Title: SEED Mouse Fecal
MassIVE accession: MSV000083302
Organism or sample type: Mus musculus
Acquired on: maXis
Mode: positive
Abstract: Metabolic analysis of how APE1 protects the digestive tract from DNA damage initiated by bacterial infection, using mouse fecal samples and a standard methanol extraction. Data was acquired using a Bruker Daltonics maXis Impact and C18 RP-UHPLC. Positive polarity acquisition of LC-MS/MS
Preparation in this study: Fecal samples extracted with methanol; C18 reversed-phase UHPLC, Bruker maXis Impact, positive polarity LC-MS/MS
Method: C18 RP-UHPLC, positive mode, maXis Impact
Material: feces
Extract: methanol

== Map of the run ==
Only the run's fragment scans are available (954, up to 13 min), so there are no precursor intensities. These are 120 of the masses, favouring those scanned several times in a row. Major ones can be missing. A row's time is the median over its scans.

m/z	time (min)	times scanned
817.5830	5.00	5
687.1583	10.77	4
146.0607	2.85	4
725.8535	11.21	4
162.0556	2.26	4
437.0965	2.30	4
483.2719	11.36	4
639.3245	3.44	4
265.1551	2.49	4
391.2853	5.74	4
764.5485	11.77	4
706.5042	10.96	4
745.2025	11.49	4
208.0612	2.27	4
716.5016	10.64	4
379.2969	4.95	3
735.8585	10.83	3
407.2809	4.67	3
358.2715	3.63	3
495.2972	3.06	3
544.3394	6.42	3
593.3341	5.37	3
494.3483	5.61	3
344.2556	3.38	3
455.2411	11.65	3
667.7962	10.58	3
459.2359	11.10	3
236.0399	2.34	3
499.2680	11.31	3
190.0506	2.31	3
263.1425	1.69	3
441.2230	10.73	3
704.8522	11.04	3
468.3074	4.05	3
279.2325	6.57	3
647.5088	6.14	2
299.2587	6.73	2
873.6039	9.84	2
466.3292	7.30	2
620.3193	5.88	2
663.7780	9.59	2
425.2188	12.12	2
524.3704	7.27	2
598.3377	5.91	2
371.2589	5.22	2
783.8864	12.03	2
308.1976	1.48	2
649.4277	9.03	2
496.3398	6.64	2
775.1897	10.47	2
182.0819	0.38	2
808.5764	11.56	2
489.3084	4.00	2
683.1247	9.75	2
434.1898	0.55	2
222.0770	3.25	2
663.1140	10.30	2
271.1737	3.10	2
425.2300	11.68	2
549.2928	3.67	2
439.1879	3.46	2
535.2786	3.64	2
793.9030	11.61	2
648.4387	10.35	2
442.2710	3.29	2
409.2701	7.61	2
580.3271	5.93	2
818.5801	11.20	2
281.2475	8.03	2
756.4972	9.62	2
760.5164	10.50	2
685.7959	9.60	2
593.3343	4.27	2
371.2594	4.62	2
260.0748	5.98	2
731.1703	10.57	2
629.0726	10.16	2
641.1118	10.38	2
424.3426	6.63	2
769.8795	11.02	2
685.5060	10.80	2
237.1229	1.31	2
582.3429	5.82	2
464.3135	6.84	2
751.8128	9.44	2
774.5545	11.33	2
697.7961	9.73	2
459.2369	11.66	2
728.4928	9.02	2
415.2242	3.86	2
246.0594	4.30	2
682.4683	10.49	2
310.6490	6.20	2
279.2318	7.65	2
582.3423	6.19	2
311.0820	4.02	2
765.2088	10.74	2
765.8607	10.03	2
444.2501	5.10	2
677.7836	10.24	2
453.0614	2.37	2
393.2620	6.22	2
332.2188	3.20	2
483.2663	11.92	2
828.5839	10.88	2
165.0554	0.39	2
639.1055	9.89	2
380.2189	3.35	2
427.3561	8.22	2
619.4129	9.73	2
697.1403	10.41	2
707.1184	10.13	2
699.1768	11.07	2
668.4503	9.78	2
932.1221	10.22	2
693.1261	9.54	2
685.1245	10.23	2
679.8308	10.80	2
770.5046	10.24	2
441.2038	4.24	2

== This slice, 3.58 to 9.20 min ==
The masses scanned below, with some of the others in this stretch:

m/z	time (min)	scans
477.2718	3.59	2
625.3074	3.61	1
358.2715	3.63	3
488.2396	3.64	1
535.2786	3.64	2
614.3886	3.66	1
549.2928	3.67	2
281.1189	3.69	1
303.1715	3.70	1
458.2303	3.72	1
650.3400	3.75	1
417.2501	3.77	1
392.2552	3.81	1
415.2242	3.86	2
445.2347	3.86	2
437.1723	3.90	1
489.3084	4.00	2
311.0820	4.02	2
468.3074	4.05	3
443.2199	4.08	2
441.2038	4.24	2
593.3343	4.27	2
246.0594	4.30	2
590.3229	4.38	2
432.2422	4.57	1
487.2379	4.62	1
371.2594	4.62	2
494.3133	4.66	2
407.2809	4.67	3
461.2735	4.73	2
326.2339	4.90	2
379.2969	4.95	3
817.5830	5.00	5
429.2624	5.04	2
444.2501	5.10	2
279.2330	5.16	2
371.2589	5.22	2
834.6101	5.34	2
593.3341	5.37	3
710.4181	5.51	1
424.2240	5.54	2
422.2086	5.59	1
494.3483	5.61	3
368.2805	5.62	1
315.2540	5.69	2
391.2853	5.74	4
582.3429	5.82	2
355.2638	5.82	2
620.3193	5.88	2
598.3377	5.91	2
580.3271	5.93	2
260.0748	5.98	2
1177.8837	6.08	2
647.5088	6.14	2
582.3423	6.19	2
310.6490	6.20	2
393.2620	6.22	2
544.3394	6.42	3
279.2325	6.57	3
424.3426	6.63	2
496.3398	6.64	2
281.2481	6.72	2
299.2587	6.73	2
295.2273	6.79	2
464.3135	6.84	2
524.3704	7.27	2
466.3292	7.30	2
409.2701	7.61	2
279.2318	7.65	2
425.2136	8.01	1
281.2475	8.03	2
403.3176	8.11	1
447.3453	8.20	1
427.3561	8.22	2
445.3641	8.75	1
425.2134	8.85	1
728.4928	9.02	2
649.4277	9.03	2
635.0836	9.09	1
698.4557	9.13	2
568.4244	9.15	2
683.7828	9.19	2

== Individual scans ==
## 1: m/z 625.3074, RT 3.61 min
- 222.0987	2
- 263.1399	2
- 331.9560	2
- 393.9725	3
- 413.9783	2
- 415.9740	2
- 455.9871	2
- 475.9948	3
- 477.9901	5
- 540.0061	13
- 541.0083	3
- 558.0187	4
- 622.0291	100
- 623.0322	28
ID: Tentative composition C29H45N4O11+. A better scan would help confirm this. Much of the strong signal is not assigned to this ion.

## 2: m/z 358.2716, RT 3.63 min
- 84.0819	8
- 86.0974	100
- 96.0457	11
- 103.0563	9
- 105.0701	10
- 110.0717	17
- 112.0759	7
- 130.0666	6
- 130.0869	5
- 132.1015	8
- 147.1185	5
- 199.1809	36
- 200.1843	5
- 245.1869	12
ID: Tentatively Leu-leu-leu, CC(C)CC(N)C(=O)NC(CC(C)C)C(=O)NC(CC(C)C)C(=O)O or a related isomer (C18H35N3O4, [M+H]+). Estimated probability 0.51.
Annotated peaks:
  84.0819 C5H10N+
  86.0974 C5H12N+
  96.0457 C5H6NO+
  105.0701 C8H9+
  110.0717 C5H8N3+
  112.0759 C6H10NO+
  130.0666 C9H8N+
  130.0869 C6H12NO2+
  132.1015 C6H14NO2+
  147.1185 C11H15+
  199.1809 C11H23N2O+
  245.1869 C12H25N2O3+
Candidates for C18H35N3O4 [M+H]+, with the chance of each:
  Leu-leu-leu, CC(C)CC(N)C(=O)NC(CC(C)C)C(=O)NC(CC(C)C)C(=O)O (0.20)
  Ile-Ile-Ile, CCC(C)C(N)C(=O)NC(C(=O)NC(C(=O)O)C(C)CC)C(C)CC (0.05)
  not listed (0.75)

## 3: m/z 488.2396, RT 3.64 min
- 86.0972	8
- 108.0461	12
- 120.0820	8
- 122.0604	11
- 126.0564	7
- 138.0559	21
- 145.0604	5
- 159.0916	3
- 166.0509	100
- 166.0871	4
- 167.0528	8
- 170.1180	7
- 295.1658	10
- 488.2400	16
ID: Fragments with one fitting formula: 145.0604 C5H9N2O3+, 120.0820 C8H10N+, 108.0461 C6H6NO+, 86.0972 C5H12N+. Candidate ion formulas, none certain: C25H34N3O7+ 0.08.

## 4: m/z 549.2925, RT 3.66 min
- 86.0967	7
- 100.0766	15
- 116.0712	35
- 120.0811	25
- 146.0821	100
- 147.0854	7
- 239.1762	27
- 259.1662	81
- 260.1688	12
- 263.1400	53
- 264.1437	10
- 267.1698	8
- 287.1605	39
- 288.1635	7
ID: Tentative composition C27H41N4O8+. Estimated probability 0.63.
Annotated peaks:
  86.0967 C5H12N+
  100.0766 C5H10NO+
  116.0712 C5H10NO2+
  120.0811 C8H10N+
  146.0821 C6H12NO3+
  239.1762 C13H23N2O2+
  259.1662 C12H23N2O4+
  263.1400 C14H19N2O3+
  287.1605 C13H23N2O5+

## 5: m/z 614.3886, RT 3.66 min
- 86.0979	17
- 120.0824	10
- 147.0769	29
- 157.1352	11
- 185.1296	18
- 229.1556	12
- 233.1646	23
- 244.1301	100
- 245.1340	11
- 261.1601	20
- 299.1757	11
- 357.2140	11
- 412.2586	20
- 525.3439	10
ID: Fragments with one fitting formula: 120.0824 C8H10N+, 86.0979 C5H12N+.

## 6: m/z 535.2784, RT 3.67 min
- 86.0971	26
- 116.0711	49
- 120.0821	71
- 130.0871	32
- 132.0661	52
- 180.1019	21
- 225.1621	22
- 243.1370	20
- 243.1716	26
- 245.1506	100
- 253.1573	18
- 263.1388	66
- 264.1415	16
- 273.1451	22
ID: C26H39N4O8+; most likely C26H38N4O8 as [M+H]+. No structure assigned. Estimated probability 0.88.
Annotated peaks:
  86.0971 C5H12N+
  116.0711 C5H10NO2+
  120.0821 C8H10N+
  130.0871 C6H12NO2+
  132.0661 C5H10NO3+
  180.1019 C10H14NO2+
  225.1621 C12H21N2O2+
  243.1370 C11H19N2O4+
  243.1716 C12H23N2O3+
  245.1506 C11H21N2O4+
  253.1573 C13H21N2O3+
  273.1451 C12H21N2O5+

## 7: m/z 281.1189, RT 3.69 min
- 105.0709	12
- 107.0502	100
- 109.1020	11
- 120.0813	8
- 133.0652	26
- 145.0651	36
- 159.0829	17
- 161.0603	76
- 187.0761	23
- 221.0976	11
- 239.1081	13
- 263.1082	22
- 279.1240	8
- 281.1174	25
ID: The ion is C18H17O3+. Estimated probability 1.00.
Annotated peaks:
  105.0709 C8H9+
  107.0502 C7H7O+
  133.0652 C9H9O+
  145.0651 C10H9O+
  161.0603 C10H9O2+
  187.0761 C12H11O2+ (C6H6O lost)
  221.0976 C16H13O+ (C2H4O2 lost)
  239.1081 C16H15O2+ (C2H2O lost)
  263.1082 C18H15O2+ (H2O lost)
  281.1174 precursor
Candidates, with the chance of each:
  Enterolactone, O=C1OCC(Cc2cccc(O)c2)C1Cc1cccc(O)c1 as [M+H-H2O]+ (0.24)
  O=CC(=Cc1ccc(O)cc1)CC=Cc1ccc(O)cc1 as [M+H]+ (0.09)
  not listed (0.67)

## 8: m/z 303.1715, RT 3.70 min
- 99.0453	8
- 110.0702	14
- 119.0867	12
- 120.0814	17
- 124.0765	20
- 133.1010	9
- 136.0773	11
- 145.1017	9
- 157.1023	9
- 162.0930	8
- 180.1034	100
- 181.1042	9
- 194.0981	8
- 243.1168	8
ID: Tentative composition C17H23N2O3+. Estimated probability 0.54.
Annotated peaks:
  99.0453 C5H7O2+
  119.0867 C9H11+
  120.0814 C8H10N+
  124.0765 C7H10NO+
  133.1010 C10H13+
  136.0773 C8H10NO+
  145.1017 C11H13+
  157.1023 C12H13+
  162.0930 C10H12NO+
  180.1034 C10H14NO2+
  194.0981 C14H12N+

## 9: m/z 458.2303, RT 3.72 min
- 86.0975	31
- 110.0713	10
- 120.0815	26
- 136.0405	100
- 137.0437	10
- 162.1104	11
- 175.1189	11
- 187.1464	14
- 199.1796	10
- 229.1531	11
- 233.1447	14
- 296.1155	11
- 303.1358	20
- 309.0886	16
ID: Fragments with one fitting formula: 120.0815 C8H10N+, 86.0975 C5H12N+.

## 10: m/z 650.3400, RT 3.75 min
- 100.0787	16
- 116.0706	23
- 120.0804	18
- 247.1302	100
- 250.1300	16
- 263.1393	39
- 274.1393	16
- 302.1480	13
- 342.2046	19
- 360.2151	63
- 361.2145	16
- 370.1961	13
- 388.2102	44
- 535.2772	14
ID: C31H48N5O10+; most likely C31H47N5O10 as [M+H]+. No structure assigned. Estimated probability 0.79.
Annotated peaks:
  116.0706 C5H10NO2+
  120.0804 C8H10N+
  247.1302 C10H19N2O5+
  263.1393 C14H19N2O3+
  342.2046 C16H28N3O5+
  360.2151 C16H30N3O6+
  361.2145 C20H29N2O4+
  388.2102 C17H30N3O7+
  535.2772 C26H39N4O8+

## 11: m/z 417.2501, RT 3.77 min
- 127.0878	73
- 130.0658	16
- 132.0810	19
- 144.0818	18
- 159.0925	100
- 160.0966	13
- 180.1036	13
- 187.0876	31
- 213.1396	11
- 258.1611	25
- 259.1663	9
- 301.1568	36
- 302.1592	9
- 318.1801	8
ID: C22H33N4O4+; most likely C22H32N4O4 as [M+H]+. No structure assigned. Estimated probability 0.98.
Annotated peaks:
  127.0878 C6H11N2O+
  130.0658 C9H8N+
  132.0810 C9H10N+
  144.0818 C10H10N+
  159.0925 C10H11N2+
  180.1036 C10H14NO2+
  187.0876 C11H11N2O+
  213.1396 C14H17N2+
  258.1611 C15H20N3O+
  301.1568 C17H21N2O3+
Candidates for C22H32N4O4 [M+H]+, with the chance of each:
  CC(C)CC(NC(=O)C(Cc1c[nH]c2ccccc12)NC(=O)C(N)C(C)C)C(=O)O (0.08)
  CCC(C)C(NC(=O)C(Cc1c[nH]c2ccccc12)NC(=O)C(N)C(C)C)C(=O)O (0.05)
  not listed (0.87)

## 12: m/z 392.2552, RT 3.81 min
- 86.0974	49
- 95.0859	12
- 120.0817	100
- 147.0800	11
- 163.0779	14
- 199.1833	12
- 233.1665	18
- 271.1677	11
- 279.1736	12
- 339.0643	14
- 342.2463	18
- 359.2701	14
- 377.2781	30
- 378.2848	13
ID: Tentative composition C21H34N3O4+. Estimated probability 0.78.
Annotated peaks:
  86.0974 C5H12N+
  95.0859 C7H11+
  120.0817 C8H10N+
  199.1833 C11H23N2O+
  233.1665 C14H21N2O+
  271.1677 C13H23N2O4+
Candidates for C21H33N3O4 [M+H]+, with the chance of each:
  Ile-Phe-Leu, CCC(C)C(N)C(=O)NC(Cc1ccccc1)C(=O)NC(CC(C)C)C(=O)O (0.10)
  Leu-Phe-Leu, CC(C)CC(N)C(=O)NC(Cc1ccccc1)C(=O)NC(CC(C)C)C(=O)O (0.08)
  Leu-Leu-Phe, CC(C)CC(N)C(=O)NC(CC(C)C)C(=O)NC(Cc1ccccc1)C(=O)O (0.07)
  Leu-Phe-Ile, CCC(C)C(NC(=O)C(Cc1ccccc1)NC(=O)C(N)CC(C)C)C(=O)O (0.05)
  Ile-Phe-Ile, CCC(C)C(N)C(=O)NC(Cc1ccccc1)C(=O)NC(C(=O)O)C(C)CC (0.05)
  not listed (0.65)

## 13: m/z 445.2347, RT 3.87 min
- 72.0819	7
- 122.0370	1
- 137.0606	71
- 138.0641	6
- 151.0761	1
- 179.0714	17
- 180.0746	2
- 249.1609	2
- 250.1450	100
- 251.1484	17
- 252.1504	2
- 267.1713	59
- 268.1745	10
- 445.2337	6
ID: [M+H]+ of C24H32N2O6; best candidate, uncertain: JBIR-94, COc1cc(CCC(=O)NCCCCNC(=O)CCc2ccc(O)c(OC)c2)ccc1O. Estimated probability 0.69.
Annotated peaks:
  72.0819 C4H10N+
  137.0606 C8H9O2+
  179.0714 C10H11O3+
  250.1450 C14H20NO3+
  267.1713 C14H23N2O3+
  445.2337 precursor
Candidates for C24H32N2O6 [M+H]+, with the chance of each:
  JBIR-94, COc1cc(CCC(=O)NCCCCNC(=O)CCc2ccc(O)c(OC)c2)ccc1O (0.69)
  not listed (0.31)

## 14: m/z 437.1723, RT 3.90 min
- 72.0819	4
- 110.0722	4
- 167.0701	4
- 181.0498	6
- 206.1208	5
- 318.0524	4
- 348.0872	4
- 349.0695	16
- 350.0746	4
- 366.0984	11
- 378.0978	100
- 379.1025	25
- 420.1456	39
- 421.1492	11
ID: Mass differences fit NH3 to 420.1456, C3H9N to 378.0978.

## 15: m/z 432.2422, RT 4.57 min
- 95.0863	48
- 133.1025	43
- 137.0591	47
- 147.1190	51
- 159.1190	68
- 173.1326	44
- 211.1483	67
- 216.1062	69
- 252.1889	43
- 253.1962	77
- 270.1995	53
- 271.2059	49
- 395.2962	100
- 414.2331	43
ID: Tentative composition C21H38NO6S+. A better scan would help confirm this. Estimated probability 0.72.
Annotated peaks:
  95.0863 C7H11+
  133.1025 C10H13+
  137.0591 C8H9O2+
  147.1190 C11H15+
  159.1190 C12H15+
  173.1326 C13H17+
  211.1483 C16H19+
  216.1062 C10H18NO2S+
  253.1962 C19H25+
  271.2059 C19H27O+
  414.2331 C21H36NO5S+ (H2O lost)

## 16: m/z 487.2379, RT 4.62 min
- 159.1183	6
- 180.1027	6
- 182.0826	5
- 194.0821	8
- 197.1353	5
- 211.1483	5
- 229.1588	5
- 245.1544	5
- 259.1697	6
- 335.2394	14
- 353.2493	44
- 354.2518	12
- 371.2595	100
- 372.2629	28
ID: Tentative composition C24H39O8S+. A better scan would help confirm this.

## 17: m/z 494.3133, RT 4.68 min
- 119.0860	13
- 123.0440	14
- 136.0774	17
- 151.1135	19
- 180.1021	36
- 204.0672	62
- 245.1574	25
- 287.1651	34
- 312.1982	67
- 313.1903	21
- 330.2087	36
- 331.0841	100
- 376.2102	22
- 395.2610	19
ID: C27H44NO7+; most likely C27H43NO7 as [M+H]+. No structure assigned. A better scan would help confirm this. Estimated probability 0.81.
Annotated peaks:
  119.0860 C9H11+
  123.0440 C7H7O2+
  136.0774 C8H10NO+
  151.1135 C10H15O+
  180.1021 C10H14NO2+
  204.0672 C11H10NO3+
  287.1651 C18H23O3+
  330.2087 C20H28NO3+
  395.2610 C26H35O3+

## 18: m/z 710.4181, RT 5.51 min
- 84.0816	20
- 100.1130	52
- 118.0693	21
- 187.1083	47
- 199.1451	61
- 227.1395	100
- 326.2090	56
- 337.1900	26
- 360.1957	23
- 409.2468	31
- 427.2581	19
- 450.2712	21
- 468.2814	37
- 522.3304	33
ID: Fragments with one fitting formula: 100.1130 C6H14N+, 84.0816 C5H10N+.

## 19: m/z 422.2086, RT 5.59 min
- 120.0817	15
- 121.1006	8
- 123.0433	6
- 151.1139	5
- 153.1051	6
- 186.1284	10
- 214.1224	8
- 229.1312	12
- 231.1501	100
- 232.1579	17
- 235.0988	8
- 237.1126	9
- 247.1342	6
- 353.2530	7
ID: Fragments with one fitting formula: 151.1139 C10H15O+, 120.0817 C8H10N+.

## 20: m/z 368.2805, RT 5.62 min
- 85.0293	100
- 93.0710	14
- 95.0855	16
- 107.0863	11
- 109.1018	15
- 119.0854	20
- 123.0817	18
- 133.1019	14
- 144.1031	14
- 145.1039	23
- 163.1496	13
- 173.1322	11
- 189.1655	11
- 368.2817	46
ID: Tentative composition C21H38NO4+. Estimated probability 0.84.
Annotated peaks:
  85.0293 C4H5O2+
  93.0710 C7H9+
  95.0855 C7H11+
  107.0863 C8H11+
  109.1018 C8H13+
  119.0854 C9H11+
  123.0817 C8H11O+
  133.1019 C10H13+
  144.1031 C7H14NO2+
  163.1496 C12H19+
  173.1322 C13H17+
  189.1655 C14H21+
  368.2817 precursor

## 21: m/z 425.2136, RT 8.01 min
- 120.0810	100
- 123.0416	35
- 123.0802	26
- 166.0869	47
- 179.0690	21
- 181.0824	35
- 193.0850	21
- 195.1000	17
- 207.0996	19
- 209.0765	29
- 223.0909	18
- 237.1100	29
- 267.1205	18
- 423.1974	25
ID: Not annotated.

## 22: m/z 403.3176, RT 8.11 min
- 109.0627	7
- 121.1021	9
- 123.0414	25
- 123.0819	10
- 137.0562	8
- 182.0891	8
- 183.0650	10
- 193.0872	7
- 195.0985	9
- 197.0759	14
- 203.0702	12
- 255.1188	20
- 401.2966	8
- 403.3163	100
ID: Fragments with one fitting formula: 123.0819 C8H11O+, 121.1021 C9H13+.

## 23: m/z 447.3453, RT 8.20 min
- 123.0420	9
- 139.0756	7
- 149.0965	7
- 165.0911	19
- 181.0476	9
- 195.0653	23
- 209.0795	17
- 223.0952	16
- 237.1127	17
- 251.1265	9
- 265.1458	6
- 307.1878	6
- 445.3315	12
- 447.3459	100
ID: Tentative composition C26H48NaO4+. A better scan would help confirm this. Estimated probability 0.83.
Annotated peaks:
  123.0420 C5H8NaO2+
  139.0756 C8H11O2+
  149.0965 C10H13O+
  165.0911 C10H13O2+
  181.0476 C7H10NaO4+
  209.0795 C9H14NaO4+
  223.0952 C10H16NaO4+
  251.1265 C12H20NaO4+
  307.1878 C16H28NaO4+
  447.3459 precursor
Candidates for C26H48O4 [M+Na]+, with the chance of each:
  DINCH, CC(C)CCCCCCOC(=O)C1CCCCC1C(=O)OCCCCCCC(C)C (0.17)
  not listed (0.83)

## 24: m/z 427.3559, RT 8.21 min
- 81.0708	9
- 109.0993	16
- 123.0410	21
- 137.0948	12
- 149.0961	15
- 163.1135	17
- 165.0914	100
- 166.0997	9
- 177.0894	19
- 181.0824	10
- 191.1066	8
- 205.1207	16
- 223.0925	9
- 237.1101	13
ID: Tentative composition C29H47O2+. Estimated probability 0.63.
Annotated peaks:
  81.0708 C6H9+
  149.0961 C10H13O+
  163.1135 C11H15O+
  165.0914 C10H13O2+
  191.1066 C12H15O2+
Candidates for C29H46O2 [M+H]+, with the chance of each:
  CC(C)=CCCC(C)=CCCC(C)CCCC1(C)CCc2c(C)c(O)c(C)c(C)c2O1 (0.06)
  CC(C)=CCCC(C)CCCC(C)=CCCC1(C)CCc2c(C)c(O)c(C)c(C)c2O1 (in silico) (0.04)
  not listed (0.90)

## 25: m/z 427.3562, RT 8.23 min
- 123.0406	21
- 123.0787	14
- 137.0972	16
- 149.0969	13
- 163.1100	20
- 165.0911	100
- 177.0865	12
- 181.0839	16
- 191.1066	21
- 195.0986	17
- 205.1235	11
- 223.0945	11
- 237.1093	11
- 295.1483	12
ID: Tentative composition C29H47O2+. Estimated probability 0.81.
Annotated peaks:
  137.0972 C9H13O+
  149.0969 C10H13O+
  165.0911 C10H13O2+
  191.1066 C12H15O2+
  205.1235 C13H17O2+

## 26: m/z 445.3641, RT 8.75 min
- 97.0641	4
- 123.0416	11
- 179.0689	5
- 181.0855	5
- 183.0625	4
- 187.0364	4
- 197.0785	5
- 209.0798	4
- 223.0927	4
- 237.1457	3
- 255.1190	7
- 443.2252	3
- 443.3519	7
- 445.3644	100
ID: No confident match or formula.

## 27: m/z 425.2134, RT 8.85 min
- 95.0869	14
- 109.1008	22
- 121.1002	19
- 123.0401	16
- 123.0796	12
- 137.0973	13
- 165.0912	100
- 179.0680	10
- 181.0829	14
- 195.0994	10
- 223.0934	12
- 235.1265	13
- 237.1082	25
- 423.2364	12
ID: Tentative composition C20H34NaO8+. The call may need more than this one scan. Estimated probability 0.53.
Annotated peaks:
  95.0869 C7H11+
  123.0796 C6H12NaO+
  137.0973 C9H13O+
  165.0912 C10H13O2+
  179.0680 C8H12NaO3+
  195.0994 C9H16NaO3+

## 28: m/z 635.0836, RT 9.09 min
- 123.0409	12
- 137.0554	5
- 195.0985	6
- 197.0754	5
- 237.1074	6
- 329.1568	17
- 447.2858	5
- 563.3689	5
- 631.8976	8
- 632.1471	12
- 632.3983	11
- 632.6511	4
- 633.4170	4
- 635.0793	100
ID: No confident match or formula.

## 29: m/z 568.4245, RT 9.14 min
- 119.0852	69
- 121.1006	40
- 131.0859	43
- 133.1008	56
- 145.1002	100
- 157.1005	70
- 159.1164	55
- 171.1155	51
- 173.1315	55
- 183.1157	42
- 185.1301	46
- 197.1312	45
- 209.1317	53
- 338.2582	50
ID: No confident match or formula.

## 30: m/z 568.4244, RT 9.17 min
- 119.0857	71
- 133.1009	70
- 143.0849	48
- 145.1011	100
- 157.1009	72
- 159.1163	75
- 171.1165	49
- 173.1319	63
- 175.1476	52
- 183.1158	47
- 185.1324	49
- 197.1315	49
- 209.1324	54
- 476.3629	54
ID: Unknown.

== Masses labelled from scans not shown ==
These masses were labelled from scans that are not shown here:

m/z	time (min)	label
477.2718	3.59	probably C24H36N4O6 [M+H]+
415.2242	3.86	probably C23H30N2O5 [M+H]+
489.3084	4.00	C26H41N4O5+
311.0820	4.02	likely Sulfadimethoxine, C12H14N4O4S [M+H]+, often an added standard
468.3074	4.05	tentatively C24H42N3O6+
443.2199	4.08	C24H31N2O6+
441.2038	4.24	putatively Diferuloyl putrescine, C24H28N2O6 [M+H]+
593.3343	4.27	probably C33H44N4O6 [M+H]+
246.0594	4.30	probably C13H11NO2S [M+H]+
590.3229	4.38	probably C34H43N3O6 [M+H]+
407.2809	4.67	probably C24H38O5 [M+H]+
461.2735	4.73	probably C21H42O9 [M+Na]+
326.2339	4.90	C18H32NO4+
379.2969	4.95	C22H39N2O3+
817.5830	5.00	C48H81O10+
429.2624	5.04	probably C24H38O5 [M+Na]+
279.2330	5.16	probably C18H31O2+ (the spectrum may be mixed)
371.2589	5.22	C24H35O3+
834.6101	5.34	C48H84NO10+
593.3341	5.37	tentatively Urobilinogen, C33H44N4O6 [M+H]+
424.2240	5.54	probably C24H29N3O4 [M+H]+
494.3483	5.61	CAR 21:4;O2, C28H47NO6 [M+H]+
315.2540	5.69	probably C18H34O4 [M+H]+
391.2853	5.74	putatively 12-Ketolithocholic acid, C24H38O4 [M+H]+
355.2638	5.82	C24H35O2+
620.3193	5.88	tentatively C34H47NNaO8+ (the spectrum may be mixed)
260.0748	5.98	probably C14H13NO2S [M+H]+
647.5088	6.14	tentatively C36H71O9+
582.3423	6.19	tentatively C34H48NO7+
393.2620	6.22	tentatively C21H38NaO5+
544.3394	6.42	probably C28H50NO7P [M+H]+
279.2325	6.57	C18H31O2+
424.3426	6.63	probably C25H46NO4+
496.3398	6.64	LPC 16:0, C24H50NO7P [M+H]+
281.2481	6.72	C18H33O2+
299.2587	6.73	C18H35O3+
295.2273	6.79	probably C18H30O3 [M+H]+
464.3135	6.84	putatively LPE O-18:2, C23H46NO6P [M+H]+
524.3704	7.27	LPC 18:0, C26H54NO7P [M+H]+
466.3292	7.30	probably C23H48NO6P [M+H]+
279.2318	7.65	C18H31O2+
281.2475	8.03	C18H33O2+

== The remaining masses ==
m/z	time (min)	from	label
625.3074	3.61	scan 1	tentatively C29H45N4O11+ (the spectrum may be mixed)
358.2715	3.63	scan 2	tentatively Leu-leu-leu or an isomer, C18H35N3O4 [M+H]+
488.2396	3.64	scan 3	unlabelled
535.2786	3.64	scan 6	probably C26H38N4O8 [M+H]+
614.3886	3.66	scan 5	unlabelled
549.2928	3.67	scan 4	tentatively C27H41N4O8+
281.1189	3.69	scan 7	C18H17O3+
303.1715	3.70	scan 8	tentatively C17H23N2O3+
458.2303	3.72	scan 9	unlabelled
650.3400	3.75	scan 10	probably C31H47N5O10 [M+H]+
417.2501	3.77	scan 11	probably C22H32N4O4 [M+H]+
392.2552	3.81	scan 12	tentatively C21H34N3O4+
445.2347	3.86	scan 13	tentatively JBIR-94, C24H32N2O6 [M+H]+
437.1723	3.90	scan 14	unlabelled
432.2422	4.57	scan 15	tentatively C21H38NO6S+
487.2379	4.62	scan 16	tentatively C24H39O8S+
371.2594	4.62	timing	probably [M+H-2H2O]+ of the molecule that gives 407.2809 (C24H38O5)
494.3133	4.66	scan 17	probably C27H43NO7 [M+H]+
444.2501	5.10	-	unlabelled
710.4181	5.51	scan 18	unlabelled
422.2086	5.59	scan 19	unlabelled
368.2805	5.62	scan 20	tentatively C21H38NO4+
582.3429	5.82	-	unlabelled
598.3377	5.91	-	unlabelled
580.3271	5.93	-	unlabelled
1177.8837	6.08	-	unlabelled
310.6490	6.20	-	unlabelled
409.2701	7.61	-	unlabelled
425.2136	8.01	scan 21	unlabelled
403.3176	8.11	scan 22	unlabelled
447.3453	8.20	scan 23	tentatively C26H48NaO4+
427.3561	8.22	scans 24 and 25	tentatively C29H47O2+
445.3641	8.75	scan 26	unlabelled
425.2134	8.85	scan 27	tentatively C20H34NaO8+
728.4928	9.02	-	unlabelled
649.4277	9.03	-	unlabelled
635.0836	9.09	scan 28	unlabelled
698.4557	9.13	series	probably a PEG-type polymer or detergent, in a series 44.026 Da apart in neutral mass
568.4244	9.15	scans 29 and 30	unlabelled
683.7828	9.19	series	probably a PEG-type polymer or detergent, in a series 44.026 Da apart in neutral mass

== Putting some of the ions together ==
- At 4.67 min, 2 masses probably come from one molecule, C24H38O5: 407.2809 [M+H]+ and 371.2594 [M+H-2H2O]+.